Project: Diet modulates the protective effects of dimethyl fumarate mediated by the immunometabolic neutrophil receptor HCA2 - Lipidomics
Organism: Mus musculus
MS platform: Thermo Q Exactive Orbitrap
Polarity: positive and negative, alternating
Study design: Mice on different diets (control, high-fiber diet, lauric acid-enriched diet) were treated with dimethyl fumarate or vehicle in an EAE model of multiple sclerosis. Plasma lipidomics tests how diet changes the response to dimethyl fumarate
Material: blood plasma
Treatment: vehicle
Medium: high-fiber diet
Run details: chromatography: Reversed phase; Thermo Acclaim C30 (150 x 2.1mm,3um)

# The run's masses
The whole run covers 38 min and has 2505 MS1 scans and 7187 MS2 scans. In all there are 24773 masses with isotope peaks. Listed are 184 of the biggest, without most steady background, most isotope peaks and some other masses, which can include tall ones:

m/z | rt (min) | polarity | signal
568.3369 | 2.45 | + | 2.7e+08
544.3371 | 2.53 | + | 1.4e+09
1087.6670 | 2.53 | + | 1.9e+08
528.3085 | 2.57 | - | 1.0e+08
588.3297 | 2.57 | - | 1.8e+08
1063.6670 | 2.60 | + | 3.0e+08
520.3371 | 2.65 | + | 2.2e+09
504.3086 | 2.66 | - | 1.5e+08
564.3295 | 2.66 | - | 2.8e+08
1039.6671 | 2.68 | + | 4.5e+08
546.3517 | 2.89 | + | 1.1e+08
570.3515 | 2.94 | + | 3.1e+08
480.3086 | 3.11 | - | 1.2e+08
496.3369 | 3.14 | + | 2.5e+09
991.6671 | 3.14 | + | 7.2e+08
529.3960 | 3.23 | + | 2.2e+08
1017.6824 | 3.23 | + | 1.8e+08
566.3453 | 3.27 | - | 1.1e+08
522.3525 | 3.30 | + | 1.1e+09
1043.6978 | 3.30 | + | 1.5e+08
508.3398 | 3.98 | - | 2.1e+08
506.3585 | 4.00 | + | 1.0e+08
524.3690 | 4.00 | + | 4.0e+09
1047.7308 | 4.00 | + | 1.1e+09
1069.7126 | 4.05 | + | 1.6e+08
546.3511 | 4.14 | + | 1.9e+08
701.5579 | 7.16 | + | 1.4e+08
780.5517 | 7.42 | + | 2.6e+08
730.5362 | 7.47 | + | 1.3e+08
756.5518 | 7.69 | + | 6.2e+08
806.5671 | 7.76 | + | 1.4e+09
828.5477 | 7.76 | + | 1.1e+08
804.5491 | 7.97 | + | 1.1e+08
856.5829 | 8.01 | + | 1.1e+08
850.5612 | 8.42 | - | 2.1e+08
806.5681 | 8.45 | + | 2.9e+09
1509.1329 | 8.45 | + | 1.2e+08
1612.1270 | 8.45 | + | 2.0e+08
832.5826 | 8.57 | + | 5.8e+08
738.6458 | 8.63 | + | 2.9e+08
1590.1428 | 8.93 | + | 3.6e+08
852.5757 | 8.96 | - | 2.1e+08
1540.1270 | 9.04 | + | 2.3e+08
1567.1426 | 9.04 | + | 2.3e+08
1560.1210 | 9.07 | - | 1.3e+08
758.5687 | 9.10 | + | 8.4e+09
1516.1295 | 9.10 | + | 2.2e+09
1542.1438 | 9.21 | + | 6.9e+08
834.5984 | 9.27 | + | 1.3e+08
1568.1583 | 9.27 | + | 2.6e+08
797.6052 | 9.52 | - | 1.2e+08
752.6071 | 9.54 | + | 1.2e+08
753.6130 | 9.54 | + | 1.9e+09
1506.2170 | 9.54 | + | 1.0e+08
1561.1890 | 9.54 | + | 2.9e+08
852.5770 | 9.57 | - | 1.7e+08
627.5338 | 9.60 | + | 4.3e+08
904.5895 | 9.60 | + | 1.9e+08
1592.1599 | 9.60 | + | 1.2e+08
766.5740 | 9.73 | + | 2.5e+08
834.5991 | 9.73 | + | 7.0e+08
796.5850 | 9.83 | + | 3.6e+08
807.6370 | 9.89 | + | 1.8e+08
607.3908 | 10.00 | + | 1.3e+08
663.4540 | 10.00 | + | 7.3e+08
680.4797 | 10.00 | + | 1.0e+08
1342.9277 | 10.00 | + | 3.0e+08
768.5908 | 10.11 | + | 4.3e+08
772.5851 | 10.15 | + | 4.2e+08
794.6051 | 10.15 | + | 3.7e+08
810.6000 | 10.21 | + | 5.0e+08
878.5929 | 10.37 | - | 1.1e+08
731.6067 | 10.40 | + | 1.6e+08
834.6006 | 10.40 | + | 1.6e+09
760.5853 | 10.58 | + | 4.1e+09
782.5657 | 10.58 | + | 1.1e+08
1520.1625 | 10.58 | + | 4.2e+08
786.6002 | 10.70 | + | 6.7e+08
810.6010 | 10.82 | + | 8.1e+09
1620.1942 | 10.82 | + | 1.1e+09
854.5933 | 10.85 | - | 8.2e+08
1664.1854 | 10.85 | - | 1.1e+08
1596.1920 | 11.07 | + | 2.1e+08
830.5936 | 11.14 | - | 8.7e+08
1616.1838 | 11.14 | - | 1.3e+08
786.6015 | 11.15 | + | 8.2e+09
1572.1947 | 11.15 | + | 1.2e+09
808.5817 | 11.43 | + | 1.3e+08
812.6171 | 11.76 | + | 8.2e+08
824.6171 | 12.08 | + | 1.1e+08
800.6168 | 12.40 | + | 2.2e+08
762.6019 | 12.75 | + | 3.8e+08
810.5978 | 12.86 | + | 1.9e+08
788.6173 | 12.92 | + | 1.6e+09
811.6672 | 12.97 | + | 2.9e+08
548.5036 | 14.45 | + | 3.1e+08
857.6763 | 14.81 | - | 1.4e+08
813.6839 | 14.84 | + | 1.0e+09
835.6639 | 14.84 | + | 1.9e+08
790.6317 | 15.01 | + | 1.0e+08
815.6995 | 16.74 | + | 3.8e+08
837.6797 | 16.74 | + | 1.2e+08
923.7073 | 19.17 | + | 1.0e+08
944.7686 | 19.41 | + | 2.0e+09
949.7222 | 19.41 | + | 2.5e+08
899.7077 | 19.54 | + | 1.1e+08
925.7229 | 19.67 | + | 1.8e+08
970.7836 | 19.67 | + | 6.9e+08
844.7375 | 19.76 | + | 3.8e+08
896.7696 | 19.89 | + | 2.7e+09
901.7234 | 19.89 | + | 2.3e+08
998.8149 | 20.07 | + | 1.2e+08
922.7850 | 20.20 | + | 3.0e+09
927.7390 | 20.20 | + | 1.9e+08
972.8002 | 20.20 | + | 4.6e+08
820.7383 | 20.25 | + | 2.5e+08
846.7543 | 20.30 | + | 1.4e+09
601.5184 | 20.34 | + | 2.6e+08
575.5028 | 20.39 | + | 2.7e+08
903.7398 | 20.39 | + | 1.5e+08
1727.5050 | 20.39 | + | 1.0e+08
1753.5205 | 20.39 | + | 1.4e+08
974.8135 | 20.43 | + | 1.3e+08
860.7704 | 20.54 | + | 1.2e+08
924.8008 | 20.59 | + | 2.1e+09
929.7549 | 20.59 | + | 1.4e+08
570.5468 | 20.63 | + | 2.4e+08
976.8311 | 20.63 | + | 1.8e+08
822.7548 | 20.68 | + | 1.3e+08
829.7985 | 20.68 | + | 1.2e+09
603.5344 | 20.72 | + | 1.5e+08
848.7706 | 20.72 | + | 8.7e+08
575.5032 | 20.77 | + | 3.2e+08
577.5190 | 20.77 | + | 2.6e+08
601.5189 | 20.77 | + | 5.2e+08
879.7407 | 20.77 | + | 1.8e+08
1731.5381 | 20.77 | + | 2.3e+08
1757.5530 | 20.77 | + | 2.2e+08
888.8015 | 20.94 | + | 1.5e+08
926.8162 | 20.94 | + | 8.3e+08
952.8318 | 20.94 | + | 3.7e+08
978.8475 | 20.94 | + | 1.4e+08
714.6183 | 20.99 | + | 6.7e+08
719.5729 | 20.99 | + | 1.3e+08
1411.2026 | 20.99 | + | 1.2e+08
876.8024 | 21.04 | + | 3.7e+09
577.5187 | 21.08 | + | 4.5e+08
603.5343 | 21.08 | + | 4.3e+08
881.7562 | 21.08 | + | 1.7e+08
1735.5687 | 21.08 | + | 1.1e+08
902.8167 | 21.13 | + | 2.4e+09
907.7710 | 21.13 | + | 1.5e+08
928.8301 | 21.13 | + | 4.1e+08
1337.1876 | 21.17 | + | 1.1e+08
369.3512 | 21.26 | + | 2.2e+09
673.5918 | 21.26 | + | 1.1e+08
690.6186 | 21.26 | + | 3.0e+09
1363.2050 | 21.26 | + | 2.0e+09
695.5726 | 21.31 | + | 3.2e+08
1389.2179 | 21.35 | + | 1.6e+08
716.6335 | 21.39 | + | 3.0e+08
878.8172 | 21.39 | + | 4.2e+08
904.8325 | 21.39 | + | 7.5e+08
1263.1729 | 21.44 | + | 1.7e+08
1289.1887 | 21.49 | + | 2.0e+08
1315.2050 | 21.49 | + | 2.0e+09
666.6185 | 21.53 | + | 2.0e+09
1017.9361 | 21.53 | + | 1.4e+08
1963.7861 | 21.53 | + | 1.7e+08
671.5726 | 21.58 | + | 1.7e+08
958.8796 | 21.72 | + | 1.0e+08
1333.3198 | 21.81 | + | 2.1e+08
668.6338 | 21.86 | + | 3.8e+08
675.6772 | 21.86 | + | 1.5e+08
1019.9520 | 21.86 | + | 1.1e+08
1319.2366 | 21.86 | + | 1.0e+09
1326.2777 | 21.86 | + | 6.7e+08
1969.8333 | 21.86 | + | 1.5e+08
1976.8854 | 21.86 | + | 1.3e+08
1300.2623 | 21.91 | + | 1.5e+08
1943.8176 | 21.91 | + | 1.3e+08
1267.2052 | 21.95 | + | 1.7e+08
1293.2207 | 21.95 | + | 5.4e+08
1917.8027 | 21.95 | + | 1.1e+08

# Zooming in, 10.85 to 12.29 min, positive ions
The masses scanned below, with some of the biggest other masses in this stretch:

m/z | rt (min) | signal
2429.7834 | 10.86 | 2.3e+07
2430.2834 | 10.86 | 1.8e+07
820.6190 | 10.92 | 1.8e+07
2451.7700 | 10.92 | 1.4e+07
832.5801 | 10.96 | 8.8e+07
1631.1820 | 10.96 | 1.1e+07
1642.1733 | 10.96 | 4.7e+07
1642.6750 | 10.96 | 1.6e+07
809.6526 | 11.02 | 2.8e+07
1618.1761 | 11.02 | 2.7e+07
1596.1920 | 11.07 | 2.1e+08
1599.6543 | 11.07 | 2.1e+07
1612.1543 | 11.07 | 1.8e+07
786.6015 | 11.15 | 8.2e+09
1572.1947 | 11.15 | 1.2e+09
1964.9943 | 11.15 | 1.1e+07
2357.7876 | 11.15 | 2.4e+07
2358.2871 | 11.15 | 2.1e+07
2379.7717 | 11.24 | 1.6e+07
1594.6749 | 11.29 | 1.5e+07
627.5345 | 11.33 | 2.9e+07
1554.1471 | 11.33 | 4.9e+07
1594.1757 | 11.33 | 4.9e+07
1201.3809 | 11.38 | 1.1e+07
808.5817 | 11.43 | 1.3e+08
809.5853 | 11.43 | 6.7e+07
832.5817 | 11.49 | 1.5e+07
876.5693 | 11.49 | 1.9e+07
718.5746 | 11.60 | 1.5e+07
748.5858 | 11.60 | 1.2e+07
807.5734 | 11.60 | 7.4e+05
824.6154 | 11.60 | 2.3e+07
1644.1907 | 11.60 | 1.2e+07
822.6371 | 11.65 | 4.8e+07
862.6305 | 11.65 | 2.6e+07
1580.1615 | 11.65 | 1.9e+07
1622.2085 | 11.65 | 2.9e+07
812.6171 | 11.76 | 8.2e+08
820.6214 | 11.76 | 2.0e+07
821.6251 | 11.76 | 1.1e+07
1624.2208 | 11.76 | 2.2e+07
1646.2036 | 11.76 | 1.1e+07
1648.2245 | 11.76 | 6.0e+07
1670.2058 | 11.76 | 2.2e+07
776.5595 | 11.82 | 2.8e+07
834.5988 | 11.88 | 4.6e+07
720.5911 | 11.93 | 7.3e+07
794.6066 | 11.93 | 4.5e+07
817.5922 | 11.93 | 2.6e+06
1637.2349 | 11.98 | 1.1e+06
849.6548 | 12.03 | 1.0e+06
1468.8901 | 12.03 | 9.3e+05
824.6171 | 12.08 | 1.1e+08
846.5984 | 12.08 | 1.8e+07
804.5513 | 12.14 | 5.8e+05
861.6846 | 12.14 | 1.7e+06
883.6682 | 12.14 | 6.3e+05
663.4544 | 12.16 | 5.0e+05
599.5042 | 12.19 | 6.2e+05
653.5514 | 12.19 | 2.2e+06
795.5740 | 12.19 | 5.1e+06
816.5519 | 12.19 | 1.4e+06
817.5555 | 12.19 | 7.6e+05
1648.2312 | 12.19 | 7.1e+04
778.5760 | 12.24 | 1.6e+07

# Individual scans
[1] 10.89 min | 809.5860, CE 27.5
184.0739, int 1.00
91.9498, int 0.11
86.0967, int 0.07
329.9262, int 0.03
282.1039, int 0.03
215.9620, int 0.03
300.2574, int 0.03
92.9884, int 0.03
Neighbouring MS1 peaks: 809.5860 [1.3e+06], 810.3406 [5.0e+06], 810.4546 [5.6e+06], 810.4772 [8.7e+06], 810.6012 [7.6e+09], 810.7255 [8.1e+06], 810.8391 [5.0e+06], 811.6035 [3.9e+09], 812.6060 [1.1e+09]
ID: Best ion formula, uncertain: C45H82N2O8P+. This ion alone may not settle the call. Estimated probability 0.76. The spectrum may be mixed.
Peak formulas, by exact mass: 86.0967 C5H12N+ | 184.0739 C5H15NO4P+

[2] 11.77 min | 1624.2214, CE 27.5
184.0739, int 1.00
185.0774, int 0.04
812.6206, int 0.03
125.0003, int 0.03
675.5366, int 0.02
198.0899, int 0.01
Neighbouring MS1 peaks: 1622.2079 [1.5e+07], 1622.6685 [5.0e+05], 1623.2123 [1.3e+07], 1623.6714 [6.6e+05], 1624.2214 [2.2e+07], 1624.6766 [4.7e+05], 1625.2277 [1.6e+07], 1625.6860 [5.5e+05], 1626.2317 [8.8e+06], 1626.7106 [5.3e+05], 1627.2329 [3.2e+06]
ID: Likely the lipid PC 38:3 (C46H86NO8P, [2M+H]+). This ion alone may not settle the call. Estimated probability 0.83.
Peak formulas, by exact mass: 184.0739 C5H15NO4P+

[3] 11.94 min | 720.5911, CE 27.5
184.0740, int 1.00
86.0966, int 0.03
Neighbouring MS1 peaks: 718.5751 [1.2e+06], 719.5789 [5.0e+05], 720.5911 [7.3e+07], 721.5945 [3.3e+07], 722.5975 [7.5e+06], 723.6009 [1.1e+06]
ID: The ion is C40H83NO7P+. Estimated probability 1.00. Likely class: Glycerophospholipids.
Peak formulas, by exact mass: 184.0740 C5H15NO4P+

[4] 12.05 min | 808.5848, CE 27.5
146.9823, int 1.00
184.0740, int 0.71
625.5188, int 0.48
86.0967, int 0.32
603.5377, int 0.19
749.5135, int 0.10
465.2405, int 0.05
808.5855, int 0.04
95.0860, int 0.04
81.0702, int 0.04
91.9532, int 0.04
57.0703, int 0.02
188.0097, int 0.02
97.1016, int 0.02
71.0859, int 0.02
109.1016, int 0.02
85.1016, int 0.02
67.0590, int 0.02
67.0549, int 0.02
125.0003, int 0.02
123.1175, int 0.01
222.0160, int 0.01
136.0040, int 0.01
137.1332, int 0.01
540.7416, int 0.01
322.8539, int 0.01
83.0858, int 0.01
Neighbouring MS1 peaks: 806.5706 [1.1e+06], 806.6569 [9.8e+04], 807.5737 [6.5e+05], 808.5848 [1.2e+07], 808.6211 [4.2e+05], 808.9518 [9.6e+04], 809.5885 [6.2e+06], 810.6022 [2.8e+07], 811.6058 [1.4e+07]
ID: Ion C44H84NNaO8P+, likely [M+Na]+ of C44H84NO8P; structure open. Estimated probability 0.71. Likely class: Glycerophospholipids.
Peak formulas, by exact mass: 86.0967 C5H12N+ | 95.0860 C7H11+ | 146.9823 C2H5NaO4P+ | 465.2405 C23H39NaO6P+ | 749.5135 C41H75NaO8P+ | 808.5855 C44H84NNaO8P+ precursor

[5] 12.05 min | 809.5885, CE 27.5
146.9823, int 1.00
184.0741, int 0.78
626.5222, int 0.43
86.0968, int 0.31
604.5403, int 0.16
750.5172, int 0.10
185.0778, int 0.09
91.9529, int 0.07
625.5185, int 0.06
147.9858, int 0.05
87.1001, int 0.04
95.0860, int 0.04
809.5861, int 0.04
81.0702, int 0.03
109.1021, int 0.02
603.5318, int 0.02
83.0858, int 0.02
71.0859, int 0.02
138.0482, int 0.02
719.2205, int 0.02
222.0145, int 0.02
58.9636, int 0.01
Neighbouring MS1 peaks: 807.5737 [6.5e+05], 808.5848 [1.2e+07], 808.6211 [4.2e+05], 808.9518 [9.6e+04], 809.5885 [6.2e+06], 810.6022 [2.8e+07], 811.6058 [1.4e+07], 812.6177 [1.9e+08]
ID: Tentatively the lipid PC 36:2 (C44H84NO8P, [M+Na]+). The selected precursor is its M+1 isotope peak. Estimated probability 0.67.

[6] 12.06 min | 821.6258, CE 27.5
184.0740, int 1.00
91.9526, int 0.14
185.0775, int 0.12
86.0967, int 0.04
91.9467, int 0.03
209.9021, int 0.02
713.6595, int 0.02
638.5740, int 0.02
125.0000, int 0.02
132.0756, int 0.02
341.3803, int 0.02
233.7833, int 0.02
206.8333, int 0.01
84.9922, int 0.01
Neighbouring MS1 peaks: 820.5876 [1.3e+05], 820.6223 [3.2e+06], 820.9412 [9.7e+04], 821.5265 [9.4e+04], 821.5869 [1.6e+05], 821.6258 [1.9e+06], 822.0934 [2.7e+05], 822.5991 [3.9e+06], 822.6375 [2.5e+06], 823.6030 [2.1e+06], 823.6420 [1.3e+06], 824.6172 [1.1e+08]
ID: Likely the lipid PC O-40:6 (C48H86NO7P, [M+H]+). The selected precursor is its M+1 isotope peak. Estimated probability 0.78.

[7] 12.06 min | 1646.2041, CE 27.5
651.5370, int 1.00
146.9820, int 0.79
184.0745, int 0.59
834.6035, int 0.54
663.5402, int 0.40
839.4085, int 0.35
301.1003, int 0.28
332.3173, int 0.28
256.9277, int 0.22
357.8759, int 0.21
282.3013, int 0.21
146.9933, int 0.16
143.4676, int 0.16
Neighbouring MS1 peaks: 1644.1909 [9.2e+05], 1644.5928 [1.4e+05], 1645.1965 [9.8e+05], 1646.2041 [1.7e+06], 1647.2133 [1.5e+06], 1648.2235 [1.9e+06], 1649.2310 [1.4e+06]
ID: This mass peaks at the same time as that of scan 2, and together they fit one molecule, C46H86NO8P, as [2M+H]+ there and [2M+Na]+ here. So this ion is probably C92H172N2NaO16P2+.

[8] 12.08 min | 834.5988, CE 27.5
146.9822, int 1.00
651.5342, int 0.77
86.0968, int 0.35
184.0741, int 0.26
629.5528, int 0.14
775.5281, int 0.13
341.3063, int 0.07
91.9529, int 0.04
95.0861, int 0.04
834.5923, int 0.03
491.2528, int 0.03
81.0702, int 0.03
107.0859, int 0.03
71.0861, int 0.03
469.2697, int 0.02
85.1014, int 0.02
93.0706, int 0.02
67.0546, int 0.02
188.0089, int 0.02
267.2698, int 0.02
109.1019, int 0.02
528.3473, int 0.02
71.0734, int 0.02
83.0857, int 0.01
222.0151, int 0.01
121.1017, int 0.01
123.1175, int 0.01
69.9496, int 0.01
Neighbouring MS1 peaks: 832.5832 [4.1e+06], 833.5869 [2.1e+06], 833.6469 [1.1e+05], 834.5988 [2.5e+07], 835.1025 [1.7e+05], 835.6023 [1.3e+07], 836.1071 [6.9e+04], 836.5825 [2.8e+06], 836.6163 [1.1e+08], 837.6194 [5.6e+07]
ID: Ion C46H86NNaO8P+, likely [M+Na]+ of C46H86NO8P; structure open. Estimated probability 0.82. Likely class: Glycerophospholipids.
Peak formulas, by exact mass: 86.0968 C5H12N+ | 146.9822 C2H5NaO4P+ | 341.3063 C21H41O3+ | 775.5281 C43H77NaO8P+ | 834.5923 C46H86NNaO8P+ precursor

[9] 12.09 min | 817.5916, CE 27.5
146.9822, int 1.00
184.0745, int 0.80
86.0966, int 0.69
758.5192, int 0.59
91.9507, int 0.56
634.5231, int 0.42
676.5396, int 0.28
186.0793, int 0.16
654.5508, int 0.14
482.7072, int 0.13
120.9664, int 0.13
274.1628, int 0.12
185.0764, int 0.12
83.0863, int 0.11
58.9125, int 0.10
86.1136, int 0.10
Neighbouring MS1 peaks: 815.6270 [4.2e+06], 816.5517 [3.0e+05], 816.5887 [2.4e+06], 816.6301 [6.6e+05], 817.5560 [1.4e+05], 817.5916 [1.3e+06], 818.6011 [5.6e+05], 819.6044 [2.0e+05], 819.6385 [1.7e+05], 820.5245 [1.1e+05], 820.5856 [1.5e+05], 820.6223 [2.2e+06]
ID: Losses from the precursor: C3H9N to 758.5192. Fragments with one fitting formula: 86.0966 C5H12N+, 83.0863 C6H11+.

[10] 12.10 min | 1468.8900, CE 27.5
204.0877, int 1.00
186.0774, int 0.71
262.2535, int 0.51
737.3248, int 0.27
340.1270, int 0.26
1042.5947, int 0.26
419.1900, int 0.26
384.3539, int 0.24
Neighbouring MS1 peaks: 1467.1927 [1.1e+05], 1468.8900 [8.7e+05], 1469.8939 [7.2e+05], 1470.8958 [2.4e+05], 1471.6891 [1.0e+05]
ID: Ion C72H130N3O27+, likely [M+NH4]+ of C72H126N2O27; structure open. Estimated probability 0.72.
Peak formulas, by exact mass: 186.0774 C8H12NO4+ | 204.0877 C8H14NO5+ | 262.2535 C18H32N+ | 384.3539 C26H44N2+•
Possible structures for C72H126N2O27 [M+NH4]+ (probability): Fuc-GA1 d20:1/18:3, CCC=CCC=CCC=CCCCCCCCCCC(=O)NC(COC1OC(CO)C(OC2OC(CO)C(OC3OC(CO)C(O)C(OC4OC(CO)C(O)C(O)C4OC4OC(C)C(O)C(O)C4O)C3NC(C)=O)C(O)C2O)C(O)C1O)C(O)C=CCCCCCCCCCCCCCCC (11%) | Fuc-GA1 d20:0/20:4, CCC=CCC=CCC=CCC=CCCCCCCC(=O)NC(COC1OC(CO)C(OC2OC(CO)C(OC3OC(CO)C(O)C(OC4OC(CO)C(O)C(O)C4OC4OC(C)C(O)C(O)C4O)C3NC(C)=O)C(O)C2O)C(O)C1O)C(O)CCCCCCCCCCCCCCCCC (8%) | Fuc-GA1 d20:1/20:3, CCCCCC=CCC=CCC=CCCCCCCC(=O)NC(COC1OC(CO)C(OC2OC(CO)C(OC3OC(CO)C(O)C(OC4OC(CO)C(O)C(O)C4OC4OC(C)C(O)C(O)C4O)C3NC(C)=O)C(O)C2O)C(O)C1O)C(O)C=CCCCCCCCCCCCCCCC (5%) | Fuc-GA1 d18:0/22:4, CCCCCC=CCC=CCC=CCC=CCCCCCC(=O)NC(COC1OC(CO)C(OC2OC(CO)C(OC3OC(CO)C(O)C(OC4OC(CO)C(O)C(O)C4OC4OC(C)C(O)C(O)C4O)C3NC(C)=O)C(O)C2O)C(O)C1O)C(O)CCCCCCCCCCCCCCC (4%) | something else (72%)

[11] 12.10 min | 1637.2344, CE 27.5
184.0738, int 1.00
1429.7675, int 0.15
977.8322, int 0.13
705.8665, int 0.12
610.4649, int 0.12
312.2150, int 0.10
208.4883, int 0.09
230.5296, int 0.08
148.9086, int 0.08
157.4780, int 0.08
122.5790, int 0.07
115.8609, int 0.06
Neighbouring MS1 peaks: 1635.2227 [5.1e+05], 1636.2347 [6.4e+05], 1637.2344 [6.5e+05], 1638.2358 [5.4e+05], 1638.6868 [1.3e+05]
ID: Likely the lipid PC 38:4 (C46H84NO8P, [2M+NH4]+). This ion alone may not settle the call. Estimated probability 0.87.
Peak formulas, by exact mass: 184.0738 C5H15NO4P+ | 312.2150 C12H30N3O6+

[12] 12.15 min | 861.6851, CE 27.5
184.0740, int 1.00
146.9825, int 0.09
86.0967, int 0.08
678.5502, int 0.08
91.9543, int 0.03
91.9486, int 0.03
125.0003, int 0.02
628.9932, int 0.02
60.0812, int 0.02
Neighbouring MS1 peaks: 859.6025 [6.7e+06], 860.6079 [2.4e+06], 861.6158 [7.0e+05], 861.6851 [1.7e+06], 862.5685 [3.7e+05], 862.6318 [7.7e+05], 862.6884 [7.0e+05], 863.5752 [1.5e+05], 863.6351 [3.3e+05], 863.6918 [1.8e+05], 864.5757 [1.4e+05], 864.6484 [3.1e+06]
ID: Likely the lipid SM 46:6;O2 (C51H93N2O6P, [M+H]+). Estimated probability 0.79.
Peak formulas, by exact mass: 86.0967 C5H12N+ | 184.0740 C5H15NO4P+

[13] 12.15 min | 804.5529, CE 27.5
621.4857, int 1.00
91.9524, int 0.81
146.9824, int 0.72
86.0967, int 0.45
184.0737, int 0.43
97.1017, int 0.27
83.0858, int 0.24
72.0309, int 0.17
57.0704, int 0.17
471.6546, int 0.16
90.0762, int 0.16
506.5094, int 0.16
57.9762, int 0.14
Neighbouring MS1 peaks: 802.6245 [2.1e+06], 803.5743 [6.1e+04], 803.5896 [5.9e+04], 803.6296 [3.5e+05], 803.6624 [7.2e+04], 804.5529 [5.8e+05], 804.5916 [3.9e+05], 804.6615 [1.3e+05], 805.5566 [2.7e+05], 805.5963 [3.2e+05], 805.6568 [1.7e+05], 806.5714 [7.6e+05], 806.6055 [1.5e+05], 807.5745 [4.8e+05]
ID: Likely the lipid PC 38:7 (C46H78NO8P, [M+H]+). A better scan would help confirm this. Estimated probability 0.82.
Peak formulas, by exact mass: 57.0704 C4H9+ | 83.0858 C6H11+ | 86.0967 C5H12N+ | 97.1017 C7H13+ | 184.0737 C5H15NO4P+

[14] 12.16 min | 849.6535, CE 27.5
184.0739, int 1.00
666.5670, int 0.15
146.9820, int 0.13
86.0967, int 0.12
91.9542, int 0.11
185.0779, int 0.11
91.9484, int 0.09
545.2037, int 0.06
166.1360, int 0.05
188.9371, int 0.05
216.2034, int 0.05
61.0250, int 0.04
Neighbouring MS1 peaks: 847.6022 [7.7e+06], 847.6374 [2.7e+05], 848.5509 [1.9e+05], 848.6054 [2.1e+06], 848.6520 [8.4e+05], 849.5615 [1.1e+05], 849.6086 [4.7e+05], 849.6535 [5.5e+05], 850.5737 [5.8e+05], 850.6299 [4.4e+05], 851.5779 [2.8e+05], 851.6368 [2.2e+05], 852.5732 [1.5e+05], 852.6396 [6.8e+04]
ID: Tentatively the lipid PC O-42:6 (C50H90NO7P, [M+H]+). The selected precursor is its M+1 isotope peak. Estimated probability 0.69. The spectrum may be mixed.

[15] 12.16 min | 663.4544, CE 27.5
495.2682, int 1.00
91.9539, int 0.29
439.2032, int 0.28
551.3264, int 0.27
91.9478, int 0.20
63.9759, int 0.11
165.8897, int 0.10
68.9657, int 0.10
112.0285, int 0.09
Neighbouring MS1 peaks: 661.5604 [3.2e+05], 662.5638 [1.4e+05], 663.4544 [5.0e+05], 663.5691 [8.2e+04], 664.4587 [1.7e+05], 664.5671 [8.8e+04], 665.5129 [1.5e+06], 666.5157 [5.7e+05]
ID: [M+H]+ of C42H63O4P; probably Tris(2,4-di-tert-butylphenyl)phosphate, CC(C)(C)c1ccc(OP(=O)(Oc2ccc(C(C)(C)C)cc2C(C)(C)C)Oc2ccc(C(C)(C)C)cc2C(C)(C)C)c(C(C)(C)C)c1 or a near isomer. Estimated probability 0.81.
Peak formulas, by exact mass: 439.2032 C26H32O4P+ | 495.2682 C30H40O4P+ | 551.3264 C34H48O4P+
Possible structures for C42H63O4P [M+H]+ (probability): Tris(2,4-di-tert-butylphenyl)phosphate, CC(C)(C)c1ccc(OP(=O)(Oc2ccc(C(C)(C)C)cc2C(C)(C)C)Oc2ccc(C(C)(C)C)cc2C(C)(C)C)c(C(C)(C)C)c1 (33%) | tris(3,5-ditert-butylphenyl) phosphate, CC(C)(C)c1cc(OP(=O)(Oc2cc(C(C)(C)C)cc(C(C)(C)C)c2)Oc2cc(C(C)(C)C)cc(C(C)(C)C)c2)cc(C(C)(C)C)c1 (7%) | something else (60%)

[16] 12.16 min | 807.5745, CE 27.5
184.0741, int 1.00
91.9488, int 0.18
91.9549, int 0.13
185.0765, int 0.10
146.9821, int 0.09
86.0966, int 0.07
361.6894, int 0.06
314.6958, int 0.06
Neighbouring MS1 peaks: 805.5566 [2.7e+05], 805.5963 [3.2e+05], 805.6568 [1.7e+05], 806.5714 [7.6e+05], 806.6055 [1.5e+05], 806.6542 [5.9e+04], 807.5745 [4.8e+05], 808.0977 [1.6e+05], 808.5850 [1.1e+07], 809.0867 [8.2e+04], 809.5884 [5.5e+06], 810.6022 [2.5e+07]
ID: Likely the lipid PC 38:6 (C46H80NO8P, [M+H]+). The selected precursor is its M+1 isotope peak. Estimated probability 0.76.

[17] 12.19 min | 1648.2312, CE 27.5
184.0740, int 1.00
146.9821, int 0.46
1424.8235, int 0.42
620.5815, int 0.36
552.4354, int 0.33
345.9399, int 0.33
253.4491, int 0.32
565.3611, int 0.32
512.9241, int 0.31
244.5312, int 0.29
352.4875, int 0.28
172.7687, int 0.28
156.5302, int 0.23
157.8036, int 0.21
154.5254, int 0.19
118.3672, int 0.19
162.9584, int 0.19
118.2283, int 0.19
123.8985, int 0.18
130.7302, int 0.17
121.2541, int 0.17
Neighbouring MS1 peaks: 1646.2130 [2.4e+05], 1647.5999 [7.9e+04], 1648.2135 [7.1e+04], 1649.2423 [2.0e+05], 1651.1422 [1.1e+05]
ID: The ion is C94H173N2O16P2+. This ion alone may not settle the call. Some main peaks are unassigned, so the spectrum may be mixed.

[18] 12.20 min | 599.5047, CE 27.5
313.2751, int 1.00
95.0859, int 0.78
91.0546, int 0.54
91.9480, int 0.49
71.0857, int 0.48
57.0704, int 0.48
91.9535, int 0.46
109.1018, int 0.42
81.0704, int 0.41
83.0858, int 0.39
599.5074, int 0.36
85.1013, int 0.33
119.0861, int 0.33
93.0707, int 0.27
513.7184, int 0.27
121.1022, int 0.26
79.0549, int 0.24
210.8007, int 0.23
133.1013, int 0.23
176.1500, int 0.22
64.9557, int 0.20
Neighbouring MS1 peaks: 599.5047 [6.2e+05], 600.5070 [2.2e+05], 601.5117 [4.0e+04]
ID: Best ion formula, uncertain: C39H67O4+.
Peak formulas, by exact mass: 57.0704 C4H9+ | 71.0857 C5H11+ | 79.0549 C6H7+ | 81.0704 C6H9+ | 83.0858 C6H11+ | 85.1013 C6H13+ | 91.0546 C7H7+ | 93.0707 C7H9+ | 95.0859 C7H11+ | 109.1018 C8H13+ | 119.0861 C9H11+ | 121.1022 C9H13+ | 133.1013 C10H13+ | 313.2751 C19H37O3+ | 599.5074 C39H67O4+ precursor

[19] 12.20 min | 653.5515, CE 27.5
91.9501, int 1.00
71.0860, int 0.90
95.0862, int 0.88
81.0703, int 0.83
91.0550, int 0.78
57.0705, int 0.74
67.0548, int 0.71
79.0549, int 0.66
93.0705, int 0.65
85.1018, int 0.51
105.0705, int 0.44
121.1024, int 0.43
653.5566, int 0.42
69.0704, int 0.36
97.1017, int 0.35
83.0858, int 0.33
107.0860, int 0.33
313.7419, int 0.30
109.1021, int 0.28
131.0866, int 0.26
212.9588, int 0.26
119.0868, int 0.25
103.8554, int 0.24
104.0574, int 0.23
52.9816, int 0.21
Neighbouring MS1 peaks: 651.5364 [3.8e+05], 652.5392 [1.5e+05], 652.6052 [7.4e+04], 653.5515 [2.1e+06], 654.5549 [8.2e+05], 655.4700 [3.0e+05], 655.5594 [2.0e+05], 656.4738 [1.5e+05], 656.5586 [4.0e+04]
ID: Fragments with one fitting formula: 131.0866 C10H11+, 121.1024 C9H13+, 119.0868 C9H11+, 109.1021 C8H13+, 107.0860 C8H11+, 105.0705 C8H9+, 97.1017 C7H13+, 95.0862 C7H11+, 93.0705 C7H9+, 91.0550 C7H7+, 85.1018 C6H13+, 83.0858 C6H11+, 81.0703 C6H9+, 79.0549 C6H7+, 71.0860 C5H11+, 69.0704 C5H9+, 67.0548 C5H7+, 57.0705 C4H9+. Possible markers: 91.0550 (benzyl or tropylium).

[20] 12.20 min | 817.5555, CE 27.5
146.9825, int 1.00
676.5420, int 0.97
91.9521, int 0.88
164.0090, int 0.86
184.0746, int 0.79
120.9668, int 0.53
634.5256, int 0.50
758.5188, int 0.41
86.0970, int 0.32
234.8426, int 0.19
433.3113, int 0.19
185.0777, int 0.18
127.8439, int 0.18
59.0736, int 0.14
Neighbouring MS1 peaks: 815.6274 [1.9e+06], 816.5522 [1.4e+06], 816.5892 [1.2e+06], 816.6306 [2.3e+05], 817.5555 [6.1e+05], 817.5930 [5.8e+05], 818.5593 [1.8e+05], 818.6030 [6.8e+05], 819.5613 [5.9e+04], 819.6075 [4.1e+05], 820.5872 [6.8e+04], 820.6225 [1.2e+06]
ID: Losses from the precursor: C2H8NO4P to 676.5420. Fragments with one fitting formula: 86.0970 C5H12N+.

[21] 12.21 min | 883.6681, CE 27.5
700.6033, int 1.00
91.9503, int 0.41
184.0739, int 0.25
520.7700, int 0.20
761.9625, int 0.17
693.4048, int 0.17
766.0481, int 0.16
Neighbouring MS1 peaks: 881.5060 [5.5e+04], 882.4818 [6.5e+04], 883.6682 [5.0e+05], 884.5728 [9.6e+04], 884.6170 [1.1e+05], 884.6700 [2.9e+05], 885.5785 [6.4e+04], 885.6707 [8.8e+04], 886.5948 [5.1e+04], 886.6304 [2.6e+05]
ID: Elutes with scan 12, and together they fit one molecule, C51H93N2O6P, as [M+H]+ there and [M+Na]+ here. Likely the lipid SM 46:6;O2 (C51H93N2O6P, [M+Na]+). This ion alone may not settle the call. Estimated probability 0.74.

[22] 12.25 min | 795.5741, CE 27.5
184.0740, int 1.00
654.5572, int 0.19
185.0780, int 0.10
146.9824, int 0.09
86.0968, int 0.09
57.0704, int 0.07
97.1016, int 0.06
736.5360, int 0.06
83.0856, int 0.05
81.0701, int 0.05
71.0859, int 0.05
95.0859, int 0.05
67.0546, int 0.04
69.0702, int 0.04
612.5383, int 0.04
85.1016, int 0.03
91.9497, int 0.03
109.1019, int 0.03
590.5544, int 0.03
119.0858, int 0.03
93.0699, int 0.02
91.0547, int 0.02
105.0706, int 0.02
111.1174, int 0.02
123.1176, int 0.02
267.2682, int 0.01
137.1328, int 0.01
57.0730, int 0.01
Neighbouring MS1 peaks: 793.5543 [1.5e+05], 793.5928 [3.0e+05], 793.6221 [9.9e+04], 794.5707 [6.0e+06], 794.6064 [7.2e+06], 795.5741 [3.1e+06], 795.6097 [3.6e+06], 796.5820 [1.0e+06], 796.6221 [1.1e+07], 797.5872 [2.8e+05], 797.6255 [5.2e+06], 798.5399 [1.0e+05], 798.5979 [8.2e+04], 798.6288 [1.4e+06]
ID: Best ion formula, uncertain: C45H81NO8P+. Estimated probability 0.81. Likely class: Glycerophospholipids. The selected precursor is its M+1 isotope peak. The spectrum may be mixed.

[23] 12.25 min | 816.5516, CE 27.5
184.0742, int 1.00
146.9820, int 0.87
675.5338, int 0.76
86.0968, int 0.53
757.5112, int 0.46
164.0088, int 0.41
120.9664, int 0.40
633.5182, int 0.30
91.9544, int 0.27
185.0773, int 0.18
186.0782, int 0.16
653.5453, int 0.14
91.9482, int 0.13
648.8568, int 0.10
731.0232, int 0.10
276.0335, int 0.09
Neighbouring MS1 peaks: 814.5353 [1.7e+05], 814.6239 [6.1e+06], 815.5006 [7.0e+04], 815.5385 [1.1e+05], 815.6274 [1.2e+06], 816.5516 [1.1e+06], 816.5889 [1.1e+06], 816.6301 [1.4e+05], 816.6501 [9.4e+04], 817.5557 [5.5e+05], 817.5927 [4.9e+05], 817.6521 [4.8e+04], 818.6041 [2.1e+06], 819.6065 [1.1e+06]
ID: Best ion formula, uncertain: C45H80NNaO8P+. Estimated probability 0.60. Likely class: Glycerophospholipids. The spectrum may be mixed.
Peak formulas, by exact mass: 86.0968 C5H12N+ | 146.9820 C2H5NaO4P+ | 164.0088 C2H8NNaO4P+ | 675.5338 C43H72NaO4+ | 757.5112 C43H75NaO7P+

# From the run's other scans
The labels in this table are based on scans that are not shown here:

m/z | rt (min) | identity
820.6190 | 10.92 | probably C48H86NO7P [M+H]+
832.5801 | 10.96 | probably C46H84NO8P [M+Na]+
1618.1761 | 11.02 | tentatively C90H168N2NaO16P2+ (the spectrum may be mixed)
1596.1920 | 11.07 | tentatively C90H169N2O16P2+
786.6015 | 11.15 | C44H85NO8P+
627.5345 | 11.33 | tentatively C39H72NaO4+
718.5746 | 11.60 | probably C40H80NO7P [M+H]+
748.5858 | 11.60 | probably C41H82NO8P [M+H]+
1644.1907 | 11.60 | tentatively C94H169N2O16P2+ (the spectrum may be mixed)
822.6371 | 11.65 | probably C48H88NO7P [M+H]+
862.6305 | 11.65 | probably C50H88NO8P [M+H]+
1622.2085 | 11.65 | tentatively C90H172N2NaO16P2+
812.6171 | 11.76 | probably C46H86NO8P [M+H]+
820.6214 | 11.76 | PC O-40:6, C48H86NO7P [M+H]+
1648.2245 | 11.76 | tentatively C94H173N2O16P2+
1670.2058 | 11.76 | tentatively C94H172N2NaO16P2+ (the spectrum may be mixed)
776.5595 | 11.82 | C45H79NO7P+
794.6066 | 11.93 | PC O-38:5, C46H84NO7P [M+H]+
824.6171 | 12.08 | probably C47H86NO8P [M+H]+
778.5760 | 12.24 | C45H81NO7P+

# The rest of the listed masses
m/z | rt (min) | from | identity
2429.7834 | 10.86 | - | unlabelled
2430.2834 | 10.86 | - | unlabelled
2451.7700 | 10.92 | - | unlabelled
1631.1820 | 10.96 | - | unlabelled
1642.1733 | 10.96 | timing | probably [2M+Na]+ of the molecule that gives 832.5801 (C46H84NO8P)
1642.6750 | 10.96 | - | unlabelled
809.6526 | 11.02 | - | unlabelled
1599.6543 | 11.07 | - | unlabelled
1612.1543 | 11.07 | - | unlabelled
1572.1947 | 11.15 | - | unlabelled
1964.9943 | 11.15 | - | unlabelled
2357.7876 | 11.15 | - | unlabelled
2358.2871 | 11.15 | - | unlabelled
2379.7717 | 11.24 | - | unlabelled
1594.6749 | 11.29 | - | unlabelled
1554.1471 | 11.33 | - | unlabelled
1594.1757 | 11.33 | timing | probably [2M+Na]+ of the molecule that gives 808.5817 (C44H84NO8P)
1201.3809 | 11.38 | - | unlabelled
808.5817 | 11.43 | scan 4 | probably C44H84NO8P [M+Na]+
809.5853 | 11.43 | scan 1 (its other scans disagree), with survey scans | probably an isotope peak of 808.5817, and not the ion that its scan alone suggests
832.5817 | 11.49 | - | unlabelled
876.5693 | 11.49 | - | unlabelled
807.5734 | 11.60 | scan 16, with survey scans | probably an isotope peak of 806.5682
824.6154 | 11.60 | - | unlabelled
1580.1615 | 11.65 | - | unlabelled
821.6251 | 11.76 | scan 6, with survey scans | probably an isotope peak of 820.6214
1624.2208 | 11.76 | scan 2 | likely PC 38:3, C46H86NO8P [2M+H]+
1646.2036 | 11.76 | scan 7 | tentatively C92H172N2NaO16P2+
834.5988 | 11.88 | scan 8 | probably C46H86NO8P [M+Na]+
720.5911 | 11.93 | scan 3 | C40H83NO7P+
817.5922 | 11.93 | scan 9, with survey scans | probably an isotope peak of 816.5884
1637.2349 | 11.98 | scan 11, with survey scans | probably an isotope peak of 1636.2313, and not the ion that its scan alone suggests
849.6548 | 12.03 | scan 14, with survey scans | probably an isotope peak of 848.6523
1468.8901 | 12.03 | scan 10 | probably C72H126N2O27 [M+NH4]+
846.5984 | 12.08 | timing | probably [M+Na]+ of the molecule that gives 824.6171 (C47H86NO8P)
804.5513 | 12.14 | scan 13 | likely PC 38:7, C46H78NO8P [M+H]+
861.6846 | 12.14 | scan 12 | likely SM 46:6;O2, C51H93N2O6P [M+H]+
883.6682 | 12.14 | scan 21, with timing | probably [M+Na]+ of the molecule that gives 861.6846 (likely SM 46:6;O2)
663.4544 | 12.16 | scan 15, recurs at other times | likely Tris(2,4-di-tert-butylphenyl)phosphate or an isomer, C42H63O4P [M+H]+, usually a lab contaminant (perhaps background, or a peak's tail)
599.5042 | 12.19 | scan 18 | tentatively C39H67O4+
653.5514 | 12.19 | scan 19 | unlabelled
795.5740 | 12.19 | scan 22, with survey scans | probably an isotope peak of 794.5708
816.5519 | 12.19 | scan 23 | tentatively C45H80NNaO8P+ (the spectrum may be mixed)
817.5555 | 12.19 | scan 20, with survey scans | probably an isotope peak of 816.5519
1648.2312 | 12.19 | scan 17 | probably C94H173N2O16P2+ (the spectrum may be mixed)

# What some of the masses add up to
- At 10.96 min, 2 masses probably come from one molecule, C46H84NO8P: 832.5801 [M+Na]+ and 1642.1733 [2M+Na]+.
- At 11.43 min, 2 masses probably come from one molecule, C44H84NO8P: 808.5817 [M+Na]+ and 1594.1757 [2M+Na]+.
- At 12.08 min, 2 masses probably come from one molecule, C47H86NO8P: 824.6171 [M+H]+ and 846.5984 [M+Na]+.
- At 12.14 min, 2 masses probably come from one molecule, likely SM 46:6;O2 (C51H93N2O6P): 861.6846 [M+H]+ and 883.6682 [M+Na]+.